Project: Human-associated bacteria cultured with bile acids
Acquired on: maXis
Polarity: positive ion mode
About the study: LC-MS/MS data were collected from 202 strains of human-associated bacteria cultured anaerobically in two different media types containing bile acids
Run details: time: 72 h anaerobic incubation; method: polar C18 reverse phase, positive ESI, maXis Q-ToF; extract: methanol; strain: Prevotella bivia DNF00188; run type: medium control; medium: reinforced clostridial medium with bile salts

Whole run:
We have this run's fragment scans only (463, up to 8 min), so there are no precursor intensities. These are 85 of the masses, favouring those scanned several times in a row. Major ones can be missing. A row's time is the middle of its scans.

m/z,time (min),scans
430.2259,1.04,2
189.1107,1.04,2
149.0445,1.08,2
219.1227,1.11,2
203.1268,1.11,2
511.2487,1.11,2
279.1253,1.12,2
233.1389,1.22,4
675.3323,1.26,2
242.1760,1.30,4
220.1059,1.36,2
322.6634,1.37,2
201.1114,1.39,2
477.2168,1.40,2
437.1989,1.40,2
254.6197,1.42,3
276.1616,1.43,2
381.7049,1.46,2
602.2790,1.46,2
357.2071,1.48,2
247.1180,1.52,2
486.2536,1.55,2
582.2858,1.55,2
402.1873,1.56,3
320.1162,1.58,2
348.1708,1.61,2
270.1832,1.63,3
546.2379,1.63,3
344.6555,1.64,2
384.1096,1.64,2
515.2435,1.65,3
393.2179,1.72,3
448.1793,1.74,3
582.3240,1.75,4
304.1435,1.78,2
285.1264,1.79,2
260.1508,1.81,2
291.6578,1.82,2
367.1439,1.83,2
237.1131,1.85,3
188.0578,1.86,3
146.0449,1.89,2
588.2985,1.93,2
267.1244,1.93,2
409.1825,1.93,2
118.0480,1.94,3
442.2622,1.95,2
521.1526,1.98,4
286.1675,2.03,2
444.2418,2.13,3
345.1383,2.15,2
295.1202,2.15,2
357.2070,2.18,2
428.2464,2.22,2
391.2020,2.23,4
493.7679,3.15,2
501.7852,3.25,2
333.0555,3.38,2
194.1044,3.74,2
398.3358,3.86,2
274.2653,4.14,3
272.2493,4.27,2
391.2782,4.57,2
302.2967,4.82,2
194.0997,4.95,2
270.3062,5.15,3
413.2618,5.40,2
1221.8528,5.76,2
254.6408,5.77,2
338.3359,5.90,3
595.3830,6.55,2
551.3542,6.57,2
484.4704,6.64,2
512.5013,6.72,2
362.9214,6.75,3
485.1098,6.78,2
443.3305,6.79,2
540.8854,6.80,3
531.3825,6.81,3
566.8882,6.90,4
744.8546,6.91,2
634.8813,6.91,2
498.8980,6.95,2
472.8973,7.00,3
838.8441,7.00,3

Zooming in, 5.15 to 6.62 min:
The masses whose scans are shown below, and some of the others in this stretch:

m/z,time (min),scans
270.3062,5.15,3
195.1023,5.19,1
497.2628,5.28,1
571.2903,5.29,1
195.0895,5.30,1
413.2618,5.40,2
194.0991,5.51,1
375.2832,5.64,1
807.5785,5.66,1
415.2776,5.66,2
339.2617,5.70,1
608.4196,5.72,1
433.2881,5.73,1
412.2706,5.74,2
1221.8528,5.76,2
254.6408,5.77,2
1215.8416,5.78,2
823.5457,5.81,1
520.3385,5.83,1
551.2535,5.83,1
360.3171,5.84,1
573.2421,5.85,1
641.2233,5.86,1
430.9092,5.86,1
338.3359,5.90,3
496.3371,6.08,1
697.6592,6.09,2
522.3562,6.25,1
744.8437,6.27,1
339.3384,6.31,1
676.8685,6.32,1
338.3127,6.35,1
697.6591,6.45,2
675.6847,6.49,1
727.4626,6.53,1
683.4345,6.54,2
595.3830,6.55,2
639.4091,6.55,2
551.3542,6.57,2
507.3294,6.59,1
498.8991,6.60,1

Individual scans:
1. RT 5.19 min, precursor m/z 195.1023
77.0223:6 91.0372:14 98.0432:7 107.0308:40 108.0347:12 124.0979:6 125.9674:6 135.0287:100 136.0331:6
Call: Best ion formula, uncertain: C11H15O3+. A better scan would help confirm this. Some main peaks are unassigned, so the spectrum may be mixed.

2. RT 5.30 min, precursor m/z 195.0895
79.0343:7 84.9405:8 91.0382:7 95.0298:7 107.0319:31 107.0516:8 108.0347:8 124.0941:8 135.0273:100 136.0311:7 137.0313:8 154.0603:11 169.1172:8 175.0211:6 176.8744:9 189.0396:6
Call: No confident formula. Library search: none.

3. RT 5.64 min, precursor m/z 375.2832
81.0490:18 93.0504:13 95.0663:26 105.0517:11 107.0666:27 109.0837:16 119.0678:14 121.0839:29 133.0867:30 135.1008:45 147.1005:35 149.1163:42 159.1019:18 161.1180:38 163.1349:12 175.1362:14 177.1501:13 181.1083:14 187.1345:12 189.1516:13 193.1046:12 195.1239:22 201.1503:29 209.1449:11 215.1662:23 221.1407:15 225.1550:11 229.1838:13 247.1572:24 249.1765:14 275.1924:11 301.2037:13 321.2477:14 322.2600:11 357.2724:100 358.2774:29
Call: Losses from the precursor: H2O to 357.2724. Low-mass fragments fit 161.1180 C8H17O3+, 159.1019 C8H15O3+, 149.1163 C7H17O3+, 135.1008 C6H15O3+, 133.0867 C6H13O3+. Often a marker: 133.0867 (polyethylene glycol unit); isomers are possible. No confident formula. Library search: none.

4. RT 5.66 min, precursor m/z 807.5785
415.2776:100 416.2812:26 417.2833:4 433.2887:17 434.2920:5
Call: Composition C48H80NaO8+; not identified further. A better scan would help confirm this. Some main peaks are unassigned, so the spectrum may be mixed.

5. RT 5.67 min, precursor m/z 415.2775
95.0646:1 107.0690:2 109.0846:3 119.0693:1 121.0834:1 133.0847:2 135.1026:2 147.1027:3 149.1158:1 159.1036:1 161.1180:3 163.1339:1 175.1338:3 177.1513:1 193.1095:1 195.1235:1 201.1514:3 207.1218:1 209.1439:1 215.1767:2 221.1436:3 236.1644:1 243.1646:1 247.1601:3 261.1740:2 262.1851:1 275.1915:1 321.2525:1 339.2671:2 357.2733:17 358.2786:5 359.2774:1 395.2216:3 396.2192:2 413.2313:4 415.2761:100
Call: Low-mass fragments fit 161.1180 C8H17O3+, 119.0693 C5H11O3+. No confident formula. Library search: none.

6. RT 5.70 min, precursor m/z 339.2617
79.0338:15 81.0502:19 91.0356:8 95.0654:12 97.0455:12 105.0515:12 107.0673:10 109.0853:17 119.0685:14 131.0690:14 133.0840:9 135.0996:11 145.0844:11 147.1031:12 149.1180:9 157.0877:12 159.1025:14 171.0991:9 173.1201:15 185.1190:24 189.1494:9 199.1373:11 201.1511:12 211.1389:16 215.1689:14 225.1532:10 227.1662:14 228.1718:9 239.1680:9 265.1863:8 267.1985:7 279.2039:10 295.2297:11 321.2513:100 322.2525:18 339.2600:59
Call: Losses from the precursor: H2O to 321.2513. Low-mass fragments fit 149.1180 C7H17O3+. No confident formula. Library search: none.

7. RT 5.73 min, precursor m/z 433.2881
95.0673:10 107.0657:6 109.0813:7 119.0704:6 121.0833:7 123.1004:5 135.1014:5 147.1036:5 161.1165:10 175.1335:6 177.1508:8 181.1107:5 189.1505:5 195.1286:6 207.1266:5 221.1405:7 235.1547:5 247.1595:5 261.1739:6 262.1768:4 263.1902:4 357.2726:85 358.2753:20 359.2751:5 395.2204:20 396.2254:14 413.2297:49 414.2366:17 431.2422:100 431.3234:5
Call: Low-mass fragments fit 135.1014 C6H15O3+, 119.0704 C5H11O3+. No confident formula. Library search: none.

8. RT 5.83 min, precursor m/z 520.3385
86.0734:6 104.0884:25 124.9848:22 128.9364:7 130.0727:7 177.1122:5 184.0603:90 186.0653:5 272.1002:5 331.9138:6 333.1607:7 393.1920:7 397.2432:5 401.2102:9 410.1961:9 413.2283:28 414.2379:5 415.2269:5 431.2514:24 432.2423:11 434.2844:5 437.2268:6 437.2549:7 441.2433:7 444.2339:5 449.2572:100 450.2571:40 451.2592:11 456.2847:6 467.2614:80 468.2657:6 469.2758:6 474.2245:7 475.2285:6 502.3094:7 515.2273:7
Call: Best ion formula, uncertain: C26H51NO7P+. A better scan would help confirm this.

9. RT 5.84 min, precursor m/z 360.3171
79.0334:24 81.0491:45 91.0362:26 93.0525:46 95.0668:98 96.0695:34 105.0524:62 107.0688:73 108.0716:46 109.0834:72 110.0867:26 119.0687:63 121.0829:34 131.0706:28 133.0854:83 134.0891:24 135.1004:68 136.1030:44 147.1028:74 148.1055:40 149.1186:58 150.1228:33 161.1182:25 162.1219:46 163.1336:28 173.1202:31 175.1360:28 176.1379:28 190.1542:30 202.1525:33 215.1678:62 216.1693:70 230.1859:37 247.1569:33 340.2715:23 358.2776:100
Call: Low-mass fragments fit 150.1228 C5H16N3O2+, 131.0706 C6H11O3+. No confident formula. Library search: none.

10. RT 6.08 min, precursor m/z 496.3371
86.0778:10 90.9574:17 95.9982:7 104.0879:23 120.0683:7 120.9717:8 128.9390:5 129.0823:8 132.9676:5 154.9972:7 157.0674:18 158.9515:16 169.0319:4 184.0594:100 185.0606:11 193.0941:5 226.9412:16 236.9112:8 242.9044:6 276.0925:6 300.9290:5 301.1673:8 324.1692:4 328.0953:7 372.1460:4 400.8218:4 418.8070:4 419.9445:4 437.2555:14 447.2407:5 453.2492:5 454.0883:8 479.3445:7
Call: Best ion formula, uncertain: C24H51NO7P+. A better scan would help confirm this.
Peaks: 90.9574: CO3P+; 132.9676: C3H2O4P+; 184.0594: C8H10NO4+

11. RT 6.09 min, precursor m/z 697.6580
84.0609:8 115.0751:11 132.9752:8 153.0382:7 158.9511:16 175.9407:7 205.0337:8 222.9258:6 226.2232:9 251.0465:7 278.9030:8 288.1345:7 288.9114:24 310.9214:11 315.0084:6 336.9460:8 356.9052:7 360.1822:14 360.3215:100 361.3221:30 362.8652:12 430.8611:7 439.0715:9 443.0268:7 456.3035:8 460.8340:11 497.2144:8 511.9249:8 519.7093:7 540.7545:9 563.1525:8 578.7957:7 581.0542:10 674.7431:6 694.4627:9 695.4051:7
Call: Best ion formula, uncertain: C44H86N2NaO2+. A better scan would help confirm this.

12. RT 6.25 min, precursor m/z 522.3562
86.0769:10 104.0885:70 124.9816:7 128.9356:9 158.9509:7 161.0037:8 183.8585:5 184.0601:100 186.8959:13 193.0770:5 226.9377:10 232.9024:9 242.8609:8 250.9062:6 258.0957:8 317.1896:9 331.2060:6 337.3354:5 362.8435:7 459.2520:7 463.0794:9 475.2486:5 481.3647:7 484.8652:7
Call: Composition C26H53NO7P+; not identified further. A better scan would help confirm this.
Peaks: 184.0601: C8H10NO4+

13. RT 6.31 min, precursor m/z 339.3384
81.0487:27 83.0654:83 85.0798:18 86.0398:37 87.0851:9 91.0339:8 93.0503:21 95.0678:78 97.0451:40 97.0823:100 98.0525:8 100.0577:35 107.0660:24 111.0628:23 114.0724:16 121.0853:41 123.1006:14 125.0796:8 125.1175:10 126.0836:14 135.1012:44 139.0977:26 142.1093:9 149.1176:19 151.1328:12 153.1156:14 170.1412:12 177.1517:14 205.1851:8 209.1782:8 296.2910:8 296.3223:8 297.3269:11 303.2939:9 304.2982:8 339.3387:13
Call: Losses from the precursor: C2H2O to 297.3269. Low-mass fragments fit 139.0977 C6H11N4+, 135.1012 C6H15O3+, 121.0853 C5H13O3+. No confident formula. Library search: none.

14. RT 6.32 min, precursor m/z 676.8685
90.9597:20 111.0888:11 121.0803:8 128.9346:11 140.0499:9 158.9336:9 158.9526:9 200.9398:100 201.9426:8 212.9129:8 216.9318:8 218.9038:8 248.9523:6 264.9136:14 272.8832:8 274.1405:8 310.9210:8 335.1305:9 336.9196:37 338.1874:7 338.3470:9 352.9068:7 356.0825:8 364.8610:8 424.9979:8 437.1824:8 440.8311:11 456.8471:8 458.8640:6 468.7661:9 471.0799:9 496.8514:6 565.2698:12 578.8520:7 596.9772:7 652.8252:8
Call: Reads as inorganic or metal-containing ion.

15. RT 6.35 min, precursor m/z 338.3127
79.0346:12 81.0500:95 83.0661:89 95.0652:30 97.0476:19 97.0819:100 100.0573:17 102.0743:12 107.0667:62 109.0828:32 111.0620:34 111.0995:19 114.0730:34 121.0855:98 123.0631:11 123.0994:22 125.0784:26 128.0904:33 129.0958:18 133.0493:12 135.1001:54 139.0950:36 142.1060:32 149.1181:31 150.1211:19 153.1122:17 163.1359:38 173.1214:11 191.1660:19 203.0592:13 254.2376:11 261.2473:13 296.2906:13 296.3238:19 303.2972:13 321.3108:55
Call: Low-mass fragments fit 121.0855 C5H13O3+. No confident formula. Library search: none.

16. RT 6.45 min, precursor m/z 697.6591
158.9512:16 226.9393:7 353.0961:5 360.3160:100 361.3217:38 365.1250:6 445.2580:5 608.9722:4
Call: Composition C44H86N2NaO2+; not identified further. A better scan would help confirm this.

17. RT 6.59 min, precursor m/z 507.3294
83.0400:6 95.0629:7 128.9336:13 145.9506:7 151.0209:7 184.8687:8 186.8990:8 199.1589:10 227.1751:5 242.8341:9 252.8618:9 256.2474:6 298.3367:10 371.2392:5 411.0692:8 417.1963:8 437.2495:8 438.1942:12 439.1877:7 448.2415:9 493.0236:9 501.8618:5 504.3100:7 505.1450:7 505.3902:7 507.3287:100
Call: Best ion formula, uncertain: C29H47O7+. A better scan would help confirm this.

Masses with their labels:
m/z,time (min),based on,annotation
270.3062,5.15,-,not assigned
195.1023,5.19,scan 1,tentatively C11H15O3+ (the spectrum may be mixed)
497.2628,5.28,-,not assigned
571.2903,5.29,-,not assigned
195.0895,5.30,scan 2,not assigned
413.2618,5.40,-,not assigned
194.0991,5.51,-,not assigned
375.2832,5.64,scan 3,not assigned
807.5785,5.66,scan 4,probably C48H80NaO8+ (the spectrum may be mixed)
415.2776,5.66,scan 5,not assigned
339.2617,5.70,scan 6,not assigned
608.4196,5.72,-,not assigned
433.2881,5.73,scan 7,not assigned
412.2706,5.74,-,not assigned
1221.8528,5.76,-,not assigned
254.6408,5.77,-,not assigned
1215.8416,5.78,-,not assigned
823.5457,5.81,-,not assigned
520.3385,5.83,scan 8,tentatively C26H51NO7P+
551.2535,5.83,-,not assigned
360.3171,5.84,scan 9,not assigned
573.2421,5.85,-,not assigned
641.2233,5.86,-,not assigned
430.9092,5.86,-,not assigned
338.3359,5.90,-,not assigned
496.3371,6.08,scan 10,tentatively C24H51NO7P+
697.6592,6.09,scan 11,tentatively C44H86N2NaO2+
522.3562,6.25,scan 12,probably C26H53NO7P+
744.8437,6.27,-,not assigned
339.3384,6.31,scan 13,not assigned
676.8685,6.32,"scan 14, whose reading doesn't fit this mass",not assigned
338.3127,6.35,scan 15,not assigned
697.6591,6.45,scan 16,probably C44H86N2NaO2+
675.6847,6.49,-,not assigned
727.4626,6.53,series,"likely a PEG-type polymer or detergent, one of a series with steps of C2H4O"
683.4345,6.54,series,"likely a PEG-type polymer or detergent, one of a series with steps of C2H4O"
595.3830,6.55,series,"likely a PEG-type polymer or detergent, one of a series with steps of C2H4O"
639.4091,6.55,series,"likely a PEG-type polymer or detergent, one of a series with steps of C2H4O"
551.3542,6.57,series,"likely a PEG-type polymer or detergent, one of a series with steps of C2H4O"
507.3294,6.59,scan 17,"tentatively C29H47O7+, in a PEG-type series, so probably a contaminant"
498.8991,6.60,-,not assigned